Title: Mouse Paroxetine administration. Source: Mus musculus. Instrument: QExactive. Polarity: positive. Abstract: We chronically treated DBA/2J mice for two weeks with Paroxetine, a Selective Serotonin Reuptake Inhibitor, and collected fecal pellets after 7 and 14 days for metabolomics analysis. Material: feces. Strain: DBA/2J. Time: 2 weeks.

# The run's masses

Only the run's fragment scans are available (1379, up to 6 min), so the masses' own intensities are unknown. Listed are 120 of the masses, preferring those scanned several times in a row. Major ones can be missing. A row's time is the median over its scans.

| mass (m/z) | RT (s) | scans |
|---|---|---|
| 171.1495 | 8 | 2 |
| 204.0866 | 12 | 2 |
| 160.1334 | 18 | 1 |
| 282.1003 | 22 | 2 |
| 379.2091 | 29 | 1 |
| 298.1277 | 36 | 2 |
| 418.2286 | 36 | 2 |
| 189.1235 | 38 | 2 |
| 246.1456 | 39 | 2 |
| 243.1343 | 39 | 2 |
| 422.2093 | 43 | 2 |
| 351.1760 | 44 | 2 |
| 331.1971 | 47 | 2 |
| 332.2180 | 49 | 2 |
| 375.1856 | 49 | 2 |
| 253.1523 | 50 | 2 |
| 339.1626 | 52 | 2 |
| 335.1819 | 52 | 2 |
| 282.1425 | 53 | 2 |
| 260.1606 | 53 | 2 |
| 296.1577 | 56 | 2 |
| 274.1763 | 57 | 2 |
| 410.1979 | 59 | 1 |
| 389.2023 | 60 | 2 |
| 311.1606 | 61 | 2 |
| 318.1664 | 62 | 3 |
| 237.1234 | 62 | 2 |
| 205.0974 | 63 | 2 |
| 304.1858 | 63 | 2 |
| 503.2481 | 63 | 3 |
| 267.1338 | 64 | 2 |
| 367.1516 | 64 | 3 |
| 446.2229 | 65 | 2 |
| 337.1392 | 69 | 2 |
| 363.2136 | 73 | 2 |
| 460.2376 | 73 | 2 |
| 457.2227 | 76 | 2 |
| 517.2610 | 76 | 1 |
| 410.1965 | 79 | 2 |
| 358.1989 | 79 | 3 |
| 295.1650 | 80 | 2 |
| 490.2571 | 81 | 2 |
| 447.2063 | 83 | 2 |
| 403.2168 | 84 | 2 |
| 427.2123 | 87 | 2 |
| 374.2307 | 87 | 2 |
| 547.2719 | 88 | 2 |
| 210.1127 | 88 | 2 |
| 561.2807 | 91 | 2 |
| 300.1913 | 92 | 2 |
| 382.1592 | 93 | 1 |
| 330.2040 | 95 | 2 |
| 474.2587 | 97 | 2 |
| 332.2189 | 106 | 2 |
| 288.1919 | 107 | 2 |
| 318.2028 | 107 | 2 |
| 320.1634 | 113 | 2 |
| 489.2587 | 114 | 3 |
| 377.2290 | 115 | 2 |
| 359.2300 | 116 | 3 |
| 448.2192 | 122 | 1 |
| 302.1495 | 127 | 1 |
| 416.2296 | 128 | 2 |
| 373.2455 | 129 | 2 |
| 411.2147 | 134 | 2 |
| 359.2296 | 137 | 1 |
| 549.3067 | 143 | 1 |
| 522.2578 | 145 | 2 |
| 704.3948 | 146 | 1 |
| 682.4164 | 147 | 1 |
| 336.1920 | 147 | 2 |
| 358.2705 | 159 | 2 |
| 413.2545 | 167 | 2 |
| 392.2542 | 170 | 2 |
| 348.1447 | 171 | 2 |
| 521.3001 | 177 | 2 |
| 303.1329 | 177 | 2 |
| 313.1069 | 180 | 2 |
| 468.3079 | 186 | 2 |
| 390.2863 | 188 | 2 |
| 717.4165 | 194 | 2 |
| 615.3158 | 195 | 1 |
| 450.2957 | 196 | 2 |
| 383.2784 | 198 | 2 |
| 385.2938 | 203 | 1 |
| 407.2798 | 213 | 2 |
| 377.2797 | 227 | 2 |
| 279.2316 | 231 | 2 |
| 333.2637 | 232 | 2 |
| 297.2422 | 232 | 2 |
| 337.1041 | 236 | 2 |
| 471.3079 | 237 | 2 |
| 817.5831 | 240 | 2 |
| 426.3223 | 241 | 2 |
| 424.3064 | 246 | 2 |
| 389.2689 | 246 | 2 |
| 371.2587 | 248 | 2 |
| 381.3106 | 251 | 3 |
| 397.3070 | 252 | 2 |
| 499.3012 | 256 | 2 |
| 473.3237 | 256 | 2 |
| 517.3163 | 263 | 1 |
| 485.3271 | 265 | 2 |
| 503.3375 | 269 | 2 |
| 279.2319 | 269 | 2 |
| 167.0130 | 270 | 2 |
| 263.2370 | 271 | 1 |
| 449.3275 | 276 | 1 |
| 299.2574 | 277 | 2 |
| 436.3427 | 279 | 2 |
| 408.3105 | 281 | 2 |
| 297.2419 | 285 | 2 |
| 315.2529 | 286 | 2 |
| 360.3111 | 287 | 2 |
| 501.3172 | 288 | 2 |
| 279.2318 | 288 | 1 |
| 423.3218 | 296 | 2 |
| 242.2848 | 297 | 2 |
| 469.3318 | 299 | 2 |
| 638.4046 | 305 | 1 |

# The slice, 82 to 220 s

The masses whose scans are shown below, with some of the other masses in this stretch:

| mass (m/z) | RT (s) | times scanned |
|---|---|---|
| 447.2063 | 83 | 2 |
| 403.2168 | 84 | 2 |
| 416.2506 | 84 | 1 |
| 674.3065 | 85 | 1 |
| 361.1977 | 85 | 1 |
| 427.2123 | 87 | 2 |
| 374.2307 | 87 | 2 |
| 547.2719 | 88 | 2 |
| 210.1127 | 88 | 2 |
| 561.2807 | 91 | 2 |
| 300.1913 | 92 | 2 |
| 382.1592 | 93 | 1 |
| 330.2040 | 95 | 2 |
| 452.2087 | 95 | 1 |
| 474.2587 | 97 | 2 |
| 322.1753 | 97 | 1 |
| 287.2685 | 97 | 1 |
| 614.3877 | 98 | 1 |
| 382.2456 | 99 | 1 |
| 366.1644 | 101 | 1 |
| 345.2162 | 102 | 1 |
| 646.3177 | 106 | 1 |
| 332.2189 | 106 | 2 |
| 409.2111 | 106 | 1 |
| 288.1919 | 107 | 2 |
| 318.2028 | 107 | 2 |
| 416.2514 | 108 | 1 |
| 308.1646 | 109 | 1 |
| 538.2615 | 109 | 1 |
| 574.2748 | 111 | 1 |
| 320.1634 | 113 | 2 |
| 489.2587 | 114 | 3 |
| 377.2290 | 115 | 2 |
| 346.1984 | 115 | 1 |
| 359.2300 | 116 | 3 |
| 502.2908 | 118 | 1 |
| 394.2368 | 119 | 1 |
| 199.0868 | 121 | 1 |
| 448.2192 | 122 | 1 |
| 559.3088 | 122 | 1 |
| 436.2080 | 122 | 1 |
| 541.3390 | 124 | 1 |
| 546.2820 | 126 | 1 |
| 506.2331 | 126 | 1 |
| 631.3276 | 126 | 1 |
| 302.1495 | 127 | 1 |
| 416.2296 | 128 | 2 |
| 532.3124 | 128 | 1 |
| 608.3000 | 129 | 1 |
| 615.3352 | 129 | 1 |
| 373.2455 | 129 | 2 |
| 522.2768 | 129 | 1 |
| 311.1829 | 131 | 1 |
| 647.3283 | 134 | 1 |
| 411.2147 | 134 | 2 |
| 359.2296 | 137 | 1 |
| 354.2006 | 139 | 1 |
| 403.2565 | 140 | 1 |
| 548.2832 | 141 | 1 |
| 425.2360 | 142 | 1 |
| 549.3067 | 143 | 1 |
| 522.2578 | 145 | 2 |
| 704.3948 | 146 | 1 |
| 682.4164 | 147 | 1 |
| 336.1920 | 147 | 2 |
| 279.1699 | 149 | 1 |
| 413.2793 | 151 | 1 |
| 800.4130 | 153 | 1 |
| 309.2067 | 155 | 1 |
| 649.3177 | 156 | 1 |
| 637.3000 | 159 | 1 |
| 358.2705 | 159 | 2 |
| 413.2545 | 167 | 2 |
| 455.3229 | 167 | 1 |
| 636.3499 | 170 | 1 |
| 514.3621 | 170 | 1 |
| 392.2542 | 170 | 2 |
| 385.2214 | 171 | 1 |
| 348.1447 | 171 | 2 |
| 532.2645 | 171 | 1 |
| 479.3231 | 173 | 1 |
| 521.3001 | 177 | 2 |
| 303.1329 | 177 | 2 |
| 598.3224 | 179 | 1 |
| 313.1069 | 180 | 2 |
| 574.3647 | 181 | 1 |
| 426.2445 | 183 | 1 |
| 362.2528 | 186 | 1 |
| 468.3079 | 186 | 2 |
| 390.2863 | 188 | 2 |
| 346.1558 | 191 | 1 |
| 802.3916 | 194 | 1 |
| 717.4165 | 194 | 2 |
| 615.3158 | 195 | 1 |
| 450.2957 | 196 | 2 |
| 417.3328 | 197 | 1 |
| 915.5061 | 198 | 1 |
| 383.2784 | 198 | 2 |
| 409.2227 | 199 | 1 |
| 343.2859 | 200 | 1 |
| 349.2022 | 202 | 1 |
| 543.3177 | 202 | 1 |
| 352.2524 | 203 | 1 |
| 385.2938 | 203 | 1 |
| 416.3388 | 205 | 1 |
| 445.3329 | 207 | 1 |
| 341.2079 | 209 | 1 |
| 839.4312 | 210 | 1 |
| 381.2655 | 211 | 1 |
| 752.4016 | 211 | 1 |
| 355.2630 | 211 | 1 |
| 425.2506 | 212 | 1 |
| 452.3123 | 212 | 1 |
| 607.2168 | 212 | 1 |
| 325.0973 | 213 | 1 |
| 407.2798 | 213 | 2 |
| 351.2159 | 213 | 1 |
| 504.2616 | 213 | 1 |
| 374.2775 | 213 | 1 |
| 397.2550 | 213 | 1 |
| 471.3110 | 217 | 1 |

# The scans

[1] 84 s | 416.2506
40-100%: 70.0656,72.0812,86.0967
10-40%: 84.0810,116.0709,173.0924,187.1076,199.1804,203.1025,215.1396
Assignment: C18H34N5O6+; most likely C18H33N5O6 as [M+H]+. No structure assigned.
Assigned peaks: 70.0656: C4H8N+; 72.0812: C4H10N+; 84.0810: C5H10N+; 86.0967: C5H12N+; 116.0709: C5H10NO2+; 173.0924: C7H13N2O3+; 187.1076: C8H15N2O3+; 199.1804: C11H23N2O+; 203.1025: C8H15N2O4+; 215.1396: C10H19N2O3+

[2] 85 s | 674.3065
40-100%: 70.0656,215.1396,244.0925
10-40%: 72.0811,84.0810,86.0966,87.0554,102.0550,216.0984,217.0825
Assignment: Fragments with one fitting formula: 102.0550 C4H8NO2+, 87.0554 C3H7N2O+, 86.0966 C5H12N+, 84.0810 C5H10N+, 72.0811 C4H10N+, 70.0656 C4H8N+. Possible markers: 86.0966 (leucine or isoleucine immonium), 84.0810 (lysine or pipecolate immonium), 70.0656 (proline immonium).

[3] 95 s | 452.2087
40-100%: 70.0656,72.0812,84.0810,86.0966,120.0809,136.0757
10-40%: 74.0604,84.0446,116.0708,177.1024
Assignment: Fragments with one fitting formula: 116.0708 C5H10NO2+, 86.0966 C5H12N+, 84.0810 C5H10N+, 84.0446 C4H6NO+, 74.0604 C3H8NO+, 72.0812 C4H10N+, 70.0656 C4H8N+. Possible markers: 86.0966 (leucine or isoleucine immonium), 84.0810 (lysine or pipecolate immonium), 84.0446 (glutamate or glutamine fragment).

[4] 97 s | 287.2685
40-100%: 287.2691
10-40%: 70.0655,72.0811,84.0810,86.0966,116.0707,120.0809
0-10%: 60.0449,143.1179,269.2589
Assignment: Tentative composition C16H35N2O2+.
Assigned peaks: 60.0449: C2H6NO+; 70.0655: C4H8N+; 72.0811: C4H10N+; 84.0810: C5H10N+; 86.0966: C5H12N+; 116.0707: C5H10NO2+; 143.1179: C7H15N2O+; 269.2589: C16H33N2O+; 287.2691: C16H35N2O2+ precursor

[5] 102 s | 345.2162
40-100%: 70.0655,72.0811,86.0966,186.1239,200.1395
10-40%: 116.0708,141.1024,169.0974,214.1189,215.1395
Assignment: Fragments with one fitting formula: 116.0708 C5H10NO2+, 86.0966 C5H12N+, 72.0811 C4H10N+, 70.0655 C4H8N+. Possible markers: 86.0966 (leucine or isoleucine immonium), 70.0655 (proline immonium).

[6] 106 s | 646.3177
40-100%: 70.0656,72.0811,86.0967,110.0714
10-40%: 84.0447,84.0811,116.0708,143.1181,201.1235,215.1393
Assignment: Fragments with one fitting formula: 143.1181 C7H15N2O+, 116.0708 C5H10NO2+, 86.0967 C5H12N+, 84.0811 C5H10N+, 84.0447 C4H6NO+, 72.0811 C4H10N+, 70.0656 C4H8N+. Possible markers: 86.0967 (leucine or isoleucine immonium), 84.0811 (lysine or pipecolate immonium), 84.0447 (glutamate or glutamine fragment).

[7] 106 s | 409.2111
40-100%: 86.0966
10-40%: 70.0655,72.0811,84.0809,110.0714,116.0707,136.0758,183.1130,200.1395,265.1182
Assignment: [M+H]+ of C19H28N4O6; a weak lead is Asn-Ile-Tyr, CCC(C)C(NC(=O)C(N)CC(N)=O)C(=O)NC(Cc1ccc(O)cc1)C(=O)O or something close to it. Class: Polypeptides.
Assigned peaks: 70.0655: C4H8N+; 72.0811: C4H10N+; 84.0809: C5H10N+; 86.0966: C5H12N+; 110.0714: C5H8N3+; 116.0707: C5H10NO2+; 136.0758: C8H10NO+; 183.1130: C9H15N2O2+; 200.1395: C9H18N3O2+; 265.1182: C13H17N2O4+
Possible structures for C19H28N4O6 [M+H]+ (probability): Asn-Ile-Tyr, CCC(C)C(NC(=O)C(N)CC(N)=O)C(=O)NC(Cc1ccc(O)cc1)C(=O)O (17%); Asn-Leu-Tyr, CC(C)CC(NC(=O)C(N)CC(N)=O)C(=O)NC(Cc1ccc(O)cc1)C(=O)O (4%); Ile-Asn-Tyr, CCC(C)C(N)C(=O)NC(CC(N)=O)C(=O)NC(Cc1ccc(O)cc1)C(=O)O (4%); not listed (75%)

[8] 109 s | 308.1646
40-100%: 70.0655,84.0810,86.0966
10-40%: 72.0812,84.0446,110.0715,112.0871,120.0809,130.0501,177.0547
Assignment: Ranked ion formulas (unconfirmed): C20H22NO2+, score 0.82. If right, neutral C20H21NO2, [M+H]+. Under C20H22NO2+: peaks explained: 86.0966 C5H12N+, 84.0810 C5H10N+, 84.0446 C4H6NO+, 72.0812 C4H10N+, 70.0655 C4H8N+.

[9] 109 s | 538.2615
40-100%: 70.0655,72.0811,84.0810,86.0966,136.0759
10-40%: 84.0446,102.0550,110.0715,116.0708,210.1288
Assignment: Fragments with one fitting formula: 116.0708 C5H10NO2+, 102.0550 C4H8NO2+, 86.0966 C5H12N+, 84.0810 C5H10N+, 84.0446 C4H6NO+, 72.0811 C4H10N+, 70.0655 C4H8N+. Possible markers: 86.0966 (leucine or isoleucine immonium), 84.0810 (lysine or pipecolate immonium), 84.0446 (glutamate or glutamine fragment).

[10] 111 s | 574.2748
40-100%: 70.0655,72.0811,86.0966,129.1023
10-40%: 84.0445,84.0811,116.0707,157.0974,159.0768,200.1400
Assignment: Fragments with one fitting formula: 159.0768 C6H11N2O3+, 157.0974 C7H13N2O2+, 116.0707 C5H10NO2+, 86.0966 C5H12N+, 84.0811 C5H10N+, 84.0445 C4H6NO+, 72.0811 C4H10N+, 70.0655 C4H8N+. Possible markers: 86.0966 (leucine or isoleucine immonium), 84.0811 (lysine or pipecolate immonium), 84.0445 (glutamate or glutamine fragment).

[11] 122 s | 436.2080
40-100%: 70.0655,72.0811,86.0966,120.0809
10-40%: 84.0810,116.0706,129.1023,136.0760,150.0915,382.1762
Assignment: Precursor loses 3 H2O to 382.1762. Fragments with one fitting formula: 136.0760 C8H10NO+, 116.0706 C5H10NO2+, 86.0966 C5H12N+, 84.0810 C5H10N+, 72.0811 C4H10N+, 70.0655 C4H8N+. Possible markers: 136.0760 (tyrosine immonium), 86.0966 (leucine or isoleucine immonium), 84.0810 (lysine or pipecolate immonium). Ranked ion formulas (unconfirmed): C21H30N3O7+, score 0.46.

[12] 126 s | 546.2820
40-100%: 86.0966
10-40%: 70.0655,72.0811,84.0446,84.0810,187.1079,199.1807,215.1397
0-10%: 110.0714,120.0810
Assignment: Fragments with one fitting formula: 86.0966 C5H12N+, 84.0810 C5H10N+, 84.0446 C4H6NO+, 72.0811 C4H10N+, 70.0655 C4H8N+. Possible markers: 86.0966 (leucine or isoleucine immonium), 84.0810 (lysine or pipecolate immonium), 70.0655 (proline immonium).

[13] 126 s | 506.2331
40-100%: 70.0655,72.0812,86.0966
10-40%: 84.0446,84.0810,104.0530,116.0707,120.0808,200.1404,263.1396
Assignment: Fragments with one fitting formula: 116.0707 C5H10NO2+, 86.0966 C5H12N+, 84.0810 C5H10N+, 84.0446 C4H6NO+, 72.0812 C4H10N+, 70.0655 C4H8N+. Possible markers: 86.0966 (leucine or isoleucine immonium), 84.0810 (lysine or pipecolate immonium), 84.0446 (glutamate or glutamine fragment).

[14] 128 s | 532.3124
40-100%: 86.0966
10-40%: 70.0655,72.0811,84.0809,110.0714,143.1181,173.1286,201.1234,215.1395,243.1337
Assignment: C25H43N5NaO6+; most likely C25H43N5O6 as [M+Na]+. No structure assigned.
Assigned peaks: 70.0655: C4H8N+; 72.0811: C4H10N+; 84.0809: C5H10N+; 86.0966: C5H12N+; 110.0714: C5H8N3+; 143.1181: C7H15N2O+; 173.1286: C8H17N2O2+; 201.1234: C9H17N2O3+; 215.1395: C10H19N2O3+; 243.1337: C11H19N2O4+

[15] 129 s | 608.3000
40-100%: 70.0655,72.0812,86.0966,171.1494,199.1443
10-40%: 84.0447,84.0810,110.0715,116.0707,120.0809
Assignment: Fragments with one fitting formula: 116.0707 C5H10NO2+, 86.0966 C5H12N+, 84.0810 C5H10N+, 84.0447 C4H6NO+, 72.0812 C4H10N+, 70.0655 C4H8N+. Possible markers: 86.0966 (leucine or isoleucine immonium), 84.0810 (lysine or pipecolate immonium), 84.0447 (glutamate or glutamine fragment).

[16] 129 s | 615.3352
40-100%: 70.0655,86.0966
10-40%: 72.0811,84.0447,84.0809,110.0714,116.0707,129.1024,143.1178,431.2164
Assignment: Tentative composition C27H47N6O10+.
Assigned peaks: 70.0655: C4H8N+; 72.0811: C4H10N+; 84.0447: C4H6NO+; 84.0809: C5H10N+; 86.0966: C5H12N+; 110.0714: C5H8N3+; 116.0707: C5H10NO2+; 143.1178: C7H15N2O+

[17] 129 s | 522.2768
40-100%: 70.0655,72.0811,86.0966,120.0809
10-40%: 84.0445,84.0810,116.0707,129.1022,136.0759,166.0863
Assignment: Fragments with one fitting formula: 116.0707 C5H10NO2+, 86.0966 C5H12N+, 84.0810 C5H10N+, 84.0445 C4H6NO+, 72.0811 C4H10N+, 70.0655 C4H8N+. Possible markers: 86.0966 (leucine or isoleucine immonium), 84.0810 (lysine or pipecolate immonium), 70.0655 (proline immonium).

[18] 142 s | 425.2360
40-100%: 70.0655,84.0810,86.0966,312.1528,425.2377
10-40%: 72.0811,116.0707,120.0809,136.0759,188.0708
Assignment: Tentative composition C18H34N4NaO6+.
Assigned peaks: 70.0655: C4H8N+; 72.0811: C4H10N+; 84.0810: C5H10N+; 86.0966: C5H12N+; 116.0707: C5H10NO2+; 136.0759: C8H10NO+; 188.0708: C11H10NO2+; 312.1528: C12H23N3NaO5+; 425.2377: C18H34N4NaO6+ precursor

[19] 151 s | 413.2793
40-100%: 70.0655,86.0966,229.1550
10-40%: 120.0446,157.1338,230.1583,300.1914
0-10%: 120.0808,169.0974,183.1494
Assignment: Fragments with one fitting formula: 157.1338 C8H17N2O+, 86.0966 C5H12N+, 70.0655 C4H8N+. Possible markers: 86.0966 (leucine or isoleucine immonium), 70.0655 (proline immonium). Ranked ion formulas (unconfirmed): C25H37N2O3+, score 0.48.

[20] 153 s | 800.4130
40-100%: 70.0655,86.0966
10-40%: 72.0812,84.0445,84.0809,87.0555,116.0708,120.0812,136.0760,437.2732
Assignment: Fragments with one fitting formula: 136.0760 C8H10NO+, 116.0708 C5H10NO2+, 87.0555 C3H7N2O+, 86.0966 C5H12N+, 84.0809 C5H10N+, 84.0445 C4H6NO+, 72.0812 C4H10N+, 70.0655 C4H8N+. Possible markers: 86.0966 (leucine or isoleucine immonium), 70.0655 (proline immonium).

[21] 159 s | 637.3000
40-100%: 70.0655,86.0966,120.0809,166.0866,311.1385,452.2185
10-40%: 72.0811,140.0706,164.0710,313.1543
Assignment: Fragments with one fitting formula: 86.0966 C5H12N+, 72.0811 C4H10N+, 70.0655 C4H8N+. Possible markers: 86.0966 (leucine or isoleucine immonium), 70.0655 (proline immonium).

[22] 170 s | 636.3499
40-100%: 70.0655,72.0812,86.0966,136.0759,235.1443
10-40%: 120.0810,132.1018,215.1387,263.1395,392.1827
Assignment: Fragments with one fitting formula: 136.0759 C8H10NO+, 86.0966 C5H12N+, 72.0812 C4H10N+, 70.0655 C4H8N+. Possible markers: 136.0759 (tyrosine immonium), 86.0966 (leucine or isoleucine immonium), 70.0655 (proline immonium).

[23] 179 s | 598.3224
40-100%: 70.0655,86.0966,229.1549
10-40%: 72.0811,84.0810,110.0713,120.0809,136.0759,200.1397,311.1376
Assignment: Tentative composition C31H44N5O7+.
Assigned peaks: 70.0655: C4H8N+; 72.0811: C4H10N+; 84.0810: C5H10N+; 86.0966: C5H12N+; 110.0713: C5H8N3+; 136.0759: C8H10NO+; 200.1397: C9H18N3O2+; 229.1549: C11H21N2O3+

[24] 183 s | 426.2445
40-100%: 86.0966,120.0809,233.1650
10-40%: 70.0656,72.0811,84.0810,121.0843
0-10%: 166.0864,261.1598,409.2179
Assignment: Fragments with one fitting formula: 86.0966 C5H12N+, 84.0810 C5H10N+, 72.0811 C4H10N+, 70.0656 C4H8N+. Possible markers: 86.0966 (leucine or isoleucine immonium), 70.0656 (proline immonium). Ranked ion formulas (unconfirmed): C17H36N3O9+, score 0.31; C21H36N3O4S+, score 0.10.

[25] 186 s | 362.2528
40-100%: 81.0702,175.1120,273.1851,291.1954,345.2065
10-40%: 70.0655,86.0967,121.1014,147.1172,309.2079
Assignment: Composition C18H36NO6+; not identified further.
Assigned peaks: 81.0702: C6H9+; 121.1014: C9H13+; 147.1172: C11H15+; 175.1120: C12H15O+; 273.1851: C18H25O2+; 291.1954: C18H27O3+; 309.2079: C18H29O4+

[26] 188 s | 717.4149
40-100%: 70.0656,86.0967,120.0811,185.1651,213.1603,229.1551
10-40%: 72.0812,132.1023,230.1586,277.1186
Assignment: C36H57N6O9+; most likely C36H56N6O9 as [M+H]+. No structure assigned. Class: Polypeptides.
Assigned peaks: 70.0656: C4H8N+; 72.0812: C4H10N+; 86.0967: C5H12N+; 132.1023: C6H14NO2+; 185.1651: C10H21N2O+; 213.1603: C11H21N2O2+; 229.1551: C11H21N2O3+

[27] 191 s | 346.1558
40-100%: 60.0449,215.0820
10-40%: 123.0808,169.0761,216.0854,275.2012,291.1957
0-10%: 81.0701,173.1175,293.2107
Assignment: C21H20N3O2+; most likely C21H19N3O2 as [M+H]+. No structure assigned.
Assigned peaks: 60.0449: C2H6NO+; 81.0701: C6H9+; 123.0808: C8H11O+; 169.0761: C11H9N2+; 215.0820: C12H11N2O2+
Possible structures for C21H19N3O2 [M+H]+ (probability): O=C(O)C1Cc2c([nH]c3ccccc23)C(Cc2c[nH]c3ccccc23)N1 (48%); O=C(O)C1Cc2c([nH]c3ccccc23)C(Cc2cc3ccccc3[nH]2)N1 (7%); O=C1NC(Cc2c[nH]c3ccccc23)C(=O)N2Cc3ccccc3CC12 (3%); not listed (42%)

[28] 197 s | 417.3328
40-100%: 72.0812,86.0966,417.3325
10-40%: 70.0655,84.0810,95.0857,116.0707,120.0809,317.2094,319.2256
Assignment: Composition C22H45N2O5+; not identified further.
Assigned peaks: 70.0655: C4H8N+; 72.0812: C4H10N+; 84.0810: C5H10N+; 86.0966: C5H12N+; 95.0857: C7H11+; 116.0707: C5H10NO2+; 417.3325: C22H45N2O5+ precursor

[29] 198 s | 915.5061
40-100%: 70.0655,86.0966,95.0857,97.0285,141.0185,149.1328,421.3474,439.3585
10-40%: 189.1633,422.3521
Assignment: Fragments with one fitting formula: 149.1328 C11H17+, 95.0857 C7H11+, 86.0966 C5H12N+, 70.0655 C4H8N+. Possible markers: 86.0966 (leucine or isoleucine immonium), 70.0655 (proline immonium).

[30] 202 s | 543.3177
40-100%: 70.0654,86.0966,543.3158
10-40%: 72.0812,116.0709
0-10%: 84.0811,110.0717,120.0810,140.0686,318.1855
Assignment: Composition C29H43N4O6+; not identified further. This ion alone may not settle the call.
Assigned peaks: 70.0654: C4H8N+; 72.0812: C4H10N+; 84.0811: C5H10N+; 86.0966: C5H12N+; 110.0717: C5H8N3+; 116.0709: C5H10NO2+; 140.0686: C5H8N4O+•; 318.1855: C22H24NO+; 543.3158: C29H43N4O6+ precursor

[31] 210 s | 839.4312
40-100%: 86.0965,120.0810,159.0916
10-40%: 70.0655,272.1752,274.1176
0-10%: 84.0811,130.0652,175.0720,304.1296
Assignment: Fragments with one fitting formula: 159.0916 C10H11N2+, 130.0652 C9H8N+, 86.0965 C5H12N+, 84.0811 C5H10N+, 70.0655 C4H8N+. Possible markers: 159.0916 (tryptophan immonium), 86.0965 (leucine or isoleucine immonium), 70.0655 (proline immonium).

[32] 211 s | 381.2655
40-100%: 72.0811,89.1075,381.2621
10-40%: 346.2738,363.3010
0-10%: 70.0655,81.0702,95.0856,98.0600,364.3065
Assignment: Fragments with one fitting formula: 95.0856 C7H11+, 89.1075 C4H13N2+, 81.0702 C6H9+, 72.0811 C4H10N+, 70.0655 C4H8N+.

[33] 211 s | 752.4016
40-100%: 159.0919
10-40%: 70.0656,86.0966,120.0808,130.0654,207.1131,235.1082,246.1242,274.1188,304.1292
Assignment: Fragments with one fitting formula: 159.0919 C10H11N2+, 130.0654 C9H8N+, 86.0966 C5H12N+, 70.0656 C4H8N+. Possible markers: 159.0919 (tryptophan immonium), 86.0966 (leucine or isoleucine immonium), 70.0656 (proline immonium).

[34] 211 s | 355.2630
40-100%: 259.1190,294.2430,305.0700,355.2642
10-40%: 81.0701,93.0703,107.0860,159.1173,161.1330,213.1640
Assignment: Fragments with one fitting formula: 161.1330 C12H17+, 159.1173 C12H15+, 107.0860 C8H11+, 93.0703 C7H9+, 81.0701 C6H9+.

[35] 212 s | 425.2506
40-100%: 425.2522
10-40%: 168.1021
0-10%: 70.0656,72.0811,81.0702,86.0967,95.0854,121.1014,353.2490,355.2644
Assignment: Fragments with one fitting formula: 121.1014 C9H13+, 95.0854 C7H11+, 86.0967 C5H12N+, 81.0702 C6H9+, 72.0811 C4H10N+, 70.0656 C4H8N+. Possible markers: 86.0967 (leucine or isoleucine immonium), 70.0656 (proline immonium).

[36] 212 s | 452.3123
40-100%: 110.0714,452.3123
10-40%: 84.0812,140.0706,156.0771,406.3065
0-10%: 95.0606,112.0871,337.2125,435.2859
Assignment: C24H42N3O5+; most likely C24H41N3O5 as [M+H]+. No structure assigned.
Assigned peaks: 84.0812: C5H10N+; 95.0606: C5H7N2+; 110.0714: C5H8N3+; 112.0871: C5H10N3+; 140.0706: C7H10NO2+; 156.0771: C6H10N3O2+; 337.2125: C18H29N2O4+; 406.3065: C23H40N3O3+; 435.2859: C24H39N2O5+; 452.3123: C24H42N3O5+ precursor
Possible structures for C24H41N3O5 [M+H]+ (probability): O=C(O)CCCCCCCCCCCCCCCCC(=O)NC(Cc1cnc[nH]1)C(=O)O (in silico) (14%); O=C(CCCCCCCC1OC1CCCCCCCCO)NC(Cc1cnc[nH]1)C(=O)O (in silico) (5%); not listed (81%)

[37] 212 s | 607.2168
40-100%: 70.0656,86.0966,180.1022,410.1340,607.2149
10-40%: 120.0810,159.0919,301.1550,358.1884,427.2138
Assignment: Fragments with one fitting formula: 159.0919 C10H11N2+, 86.0966 C5H12N+, 70.0656 C4H8N+. Possible markers: 159.0919 (tryptophan immonium), 86.0966 (leucine or isoleucine immonium), 70.0656 (proline immonium).

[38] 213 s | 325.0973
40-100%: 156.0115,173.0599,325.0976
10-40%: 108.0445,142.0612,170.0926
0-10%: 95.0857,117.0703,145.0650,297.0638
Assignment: C13H17N4O4S+; most likely C13H16N4O4S as [M+H]+. No structure assigned. Class: Benzene and substituted derivatives.
Assigned peaks: 95.0857: C7H11+; 108.0445: C6H6NO+; 117.0703: C9H9+; 142.0612: C5H8N3O2+; 145.0650: C10H9O+; 156.0115: C6H6NO2S+; 170.0926: C7H12N3O2+; 173.0599: C11H9O2+; 325.0976: C13H17N4O4S+ precursor

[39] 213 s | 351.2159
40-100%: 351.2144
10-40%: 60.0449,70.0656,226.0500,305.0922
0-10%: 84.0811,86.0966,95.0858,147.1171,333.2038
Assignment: Fragments with one fitting formula: 147.1171 C11H15+, 95.0858 C7H11+, 86.0966 C5H12N+, 84.0811 C5H10N+, 70.0656 C4H8N+, 60.0449 C2H6NO+. Possible markers: 86.0966 (leucine or isoleucine immonium), 84.0811 (lysine or pipecolate immonium), 70.0656 (proline immonium).

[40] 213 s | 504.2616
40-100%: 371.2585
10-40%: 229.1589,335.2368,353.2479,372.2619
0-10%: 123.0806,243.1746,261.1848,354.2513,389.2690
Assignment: Composition C24H42NO8S+; not identified further.

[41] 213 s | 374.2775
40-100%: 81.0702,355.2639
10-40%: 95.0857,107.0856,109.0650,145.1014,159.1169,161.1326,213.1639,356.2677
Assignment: Fragments with one fitting formula: 161.1326 C12H17+, 159.1169 C12H15+, 145.1014 C11H13+, 109.0650 C7H9O+, 107.0856 C8H11+, 95.0857 C7H11+, 81.0702 C6H9+.

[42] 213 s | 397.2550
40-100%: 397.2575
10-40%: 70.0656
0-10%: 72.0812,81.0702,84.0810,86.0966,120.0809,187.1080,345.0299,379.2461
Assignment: Precursor loses H2O to 379.2461. Fragments with one fitting formula: 86.0966 C5H12N+, 84.0810 C5H10N+, 81.0702 C6H9+, 72.0812 C4H10N+, 70.0656 C4H8N+. Possible markers: 86.0966 (leucine or isoleucine immonium), 84.0810 (lysine or pipecolate immonium), 70.0656 (proline immonium).

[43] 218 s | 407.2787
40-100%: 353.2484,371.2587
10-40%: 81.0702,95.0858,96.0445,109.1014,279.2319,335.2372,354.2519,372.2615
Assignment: Precursor loses 2 H2O to 371.2587, 3 H2O to 353.2484. Fragments with one fitting formula: 109.1014 C8H13+, 96.0445 C5H6NO+, 95.0858 C7H11+, 81.0702 C6H9+.

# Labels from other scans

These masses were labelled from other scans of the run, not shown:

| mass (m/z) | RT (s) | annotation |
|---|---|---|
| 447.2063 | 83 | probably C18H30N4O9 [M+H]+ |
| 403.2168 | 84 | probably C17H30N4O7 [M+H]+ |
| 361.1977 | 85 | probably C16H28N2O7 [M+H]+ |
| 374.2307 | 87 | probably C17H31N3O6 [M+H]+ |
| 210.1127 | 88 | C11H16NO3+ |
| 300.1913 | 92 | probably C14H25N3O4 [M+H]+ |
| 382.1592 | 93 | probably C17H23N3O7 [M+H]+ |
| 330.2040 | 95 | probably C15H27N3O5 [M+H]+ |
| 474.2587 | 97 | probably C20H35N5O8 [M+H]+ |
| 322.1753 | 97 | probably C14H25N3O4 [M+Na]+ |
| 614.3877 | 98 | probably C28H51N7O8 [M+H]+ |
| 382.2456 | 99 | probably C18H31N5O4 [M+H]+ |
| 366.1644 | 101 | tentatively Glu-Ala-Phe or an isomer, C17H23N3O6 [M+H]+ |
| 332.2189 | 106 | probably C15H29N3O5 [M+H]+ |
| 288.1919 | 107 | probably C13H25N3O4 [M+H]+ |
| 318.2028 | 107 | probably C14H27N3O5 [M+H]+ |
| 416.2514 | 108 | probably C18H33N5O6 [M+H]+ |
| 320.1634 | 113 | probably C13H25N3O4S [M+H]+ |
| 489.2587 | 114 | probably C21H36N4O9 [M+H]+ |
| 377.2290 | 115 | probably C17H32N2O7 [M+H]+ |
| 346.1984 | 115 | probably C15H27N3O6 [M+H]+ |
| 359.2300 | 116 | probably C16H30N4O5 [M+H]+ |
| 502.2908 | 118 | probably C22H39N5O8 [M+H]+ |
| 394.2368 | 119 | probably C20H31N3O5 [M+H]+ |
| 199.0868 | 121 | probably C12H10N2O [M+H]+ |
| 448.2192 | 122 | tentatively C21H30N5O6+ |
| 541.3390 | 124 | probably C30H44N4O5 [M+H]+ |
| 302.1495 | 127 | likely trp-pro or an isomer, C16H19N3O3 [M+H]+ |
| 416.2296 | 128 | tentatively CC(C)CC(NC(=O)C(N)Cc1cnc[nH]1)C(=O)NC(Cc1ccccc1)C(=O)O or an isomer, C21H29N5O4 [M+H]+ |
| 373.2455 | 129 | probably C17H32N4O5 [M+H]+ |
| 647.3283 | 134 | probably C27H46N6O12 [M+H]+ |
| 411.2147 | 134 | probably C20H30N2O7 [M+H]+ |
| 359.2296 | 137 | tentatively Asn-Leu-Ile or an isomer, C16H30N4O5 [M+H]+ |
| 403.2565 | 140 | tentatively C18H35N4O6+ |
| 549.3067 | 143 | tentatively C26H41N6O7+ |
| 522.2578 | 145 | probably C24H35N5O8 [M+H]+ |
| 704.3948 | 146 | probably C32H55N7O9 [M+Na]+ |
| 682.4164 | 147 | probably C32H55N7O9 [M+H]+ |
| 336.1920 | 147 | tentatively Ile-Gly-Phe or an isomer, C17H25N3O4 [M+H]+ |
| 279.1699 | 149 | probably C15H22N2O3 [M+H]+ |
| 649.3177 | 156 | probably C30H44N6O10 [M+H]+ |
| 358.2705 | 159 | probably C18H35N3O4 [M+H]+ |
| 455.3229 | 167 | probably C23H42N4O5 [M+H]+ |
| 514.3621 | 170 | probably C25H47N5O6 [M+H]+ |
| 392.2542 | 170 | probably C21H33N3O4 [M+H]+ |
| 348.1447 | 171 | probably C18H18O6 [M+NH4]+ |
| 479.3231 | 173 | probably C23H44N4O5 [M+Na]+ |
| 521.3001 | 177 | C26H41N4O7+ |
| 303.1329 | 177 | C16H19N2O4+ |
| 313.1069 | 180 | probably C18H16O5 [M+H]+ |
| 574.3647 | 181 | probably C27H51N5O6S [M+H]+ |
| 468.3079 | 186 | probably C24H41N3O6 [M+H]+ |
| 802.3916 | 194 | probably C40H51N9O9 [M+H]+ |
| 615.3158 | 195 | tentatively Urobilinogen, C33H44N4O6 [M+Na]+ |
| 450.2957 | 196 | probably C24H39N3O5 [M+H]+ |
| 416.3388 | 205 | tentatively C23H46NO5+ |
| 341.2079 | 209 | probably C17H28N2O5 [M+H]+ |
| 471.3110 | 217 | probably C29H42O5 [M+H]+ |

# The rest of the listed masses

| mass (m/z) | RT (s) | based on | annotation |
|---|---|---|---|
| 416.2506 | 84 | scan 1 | probably C18H33N5O6 [M+H]+ |
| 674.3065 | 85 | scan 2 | unknown |
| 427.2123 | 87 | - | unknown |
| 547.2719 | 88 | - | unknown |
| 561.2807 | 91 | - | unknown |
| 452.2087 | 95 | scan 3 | unknown |
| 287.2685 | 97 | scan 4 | tentatively C16H35N2O2+ |
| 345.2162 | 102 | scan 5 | unknown |
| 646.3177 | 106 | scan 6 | unknown |
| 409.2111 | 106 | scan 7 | tentatively Asn-Ile-Tyr or an isomer, C19H28N4O6 [M+H]+ |
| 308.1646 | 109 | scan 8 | unknown |
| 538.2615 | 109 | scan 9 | unknown |
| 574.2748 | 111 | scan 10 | unknown |
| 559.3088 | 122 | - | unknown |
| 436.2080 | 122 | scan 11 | unknown |
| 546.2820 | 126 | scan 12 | unknown |
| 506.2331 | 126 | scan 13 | unknown |
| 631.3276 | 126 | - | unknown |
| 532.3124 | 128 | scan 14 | probably C25H43N5O6 [M+Na]+ |
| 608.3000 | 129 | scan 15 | unknown |
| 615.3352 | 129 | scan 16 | tentatively C27H47N6O10+ |
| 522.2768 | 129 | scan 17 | unknown |
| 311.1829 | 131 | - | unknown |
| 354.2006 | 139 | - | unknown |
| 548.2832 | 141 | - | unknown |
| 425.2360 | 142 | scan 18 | tentatively C18H34N4NaO6+ |
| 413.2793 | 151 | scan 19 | unknown |
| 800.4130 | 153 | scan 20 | unknown |
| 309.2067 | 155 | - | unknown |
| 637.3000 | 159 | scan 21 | unknown |
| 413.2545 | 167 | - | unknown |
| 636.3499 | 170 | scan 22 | unknown |
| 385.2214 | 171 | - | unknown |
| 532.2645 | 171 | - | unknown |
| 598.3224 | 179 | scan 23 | tentatively C31H44N5O7+ |
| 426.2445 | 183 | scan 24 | unknown |
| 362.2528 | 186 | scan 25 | C18H36NO6+ |
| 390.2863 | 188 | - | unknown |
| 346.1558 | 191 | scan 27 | probably C21H19N3O2 [M+H]+ |
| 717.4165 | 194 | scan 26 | probably C36H56N6O9 [M+H]+ |
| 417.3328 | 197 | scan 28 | C22H45N2O5+ |
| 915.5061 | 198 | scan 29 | unknown |
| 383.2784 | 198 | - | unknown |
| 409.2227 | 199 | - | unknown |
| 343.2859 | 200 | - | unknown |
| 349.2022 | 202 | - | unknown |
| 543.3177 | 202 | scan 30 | probably C29H43N4O6+ |
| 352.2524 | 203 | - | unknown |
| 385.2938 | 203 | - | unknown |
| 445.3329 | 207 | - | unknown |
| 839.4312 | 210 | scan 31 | unknown |
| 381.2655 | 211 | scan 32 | unknown |
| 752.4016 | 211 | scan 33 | unknown |
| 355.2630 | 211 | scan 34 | unknown |
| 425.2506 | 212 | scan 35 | unknown |
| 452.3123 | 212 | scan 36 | probably C24H41N3O5 [M+H]+ |
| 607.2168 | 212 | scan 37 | unknown |
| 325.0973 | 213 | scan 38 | probably C13H16N4O4S [M+H]+ |
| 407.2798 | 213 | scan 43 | unknown |
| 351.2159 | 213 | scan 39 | unknown |
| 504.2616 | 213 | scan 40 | probably C24H42NO8S+ |
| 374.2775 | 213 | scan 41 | unknown |
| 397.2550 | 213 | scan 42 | unknown |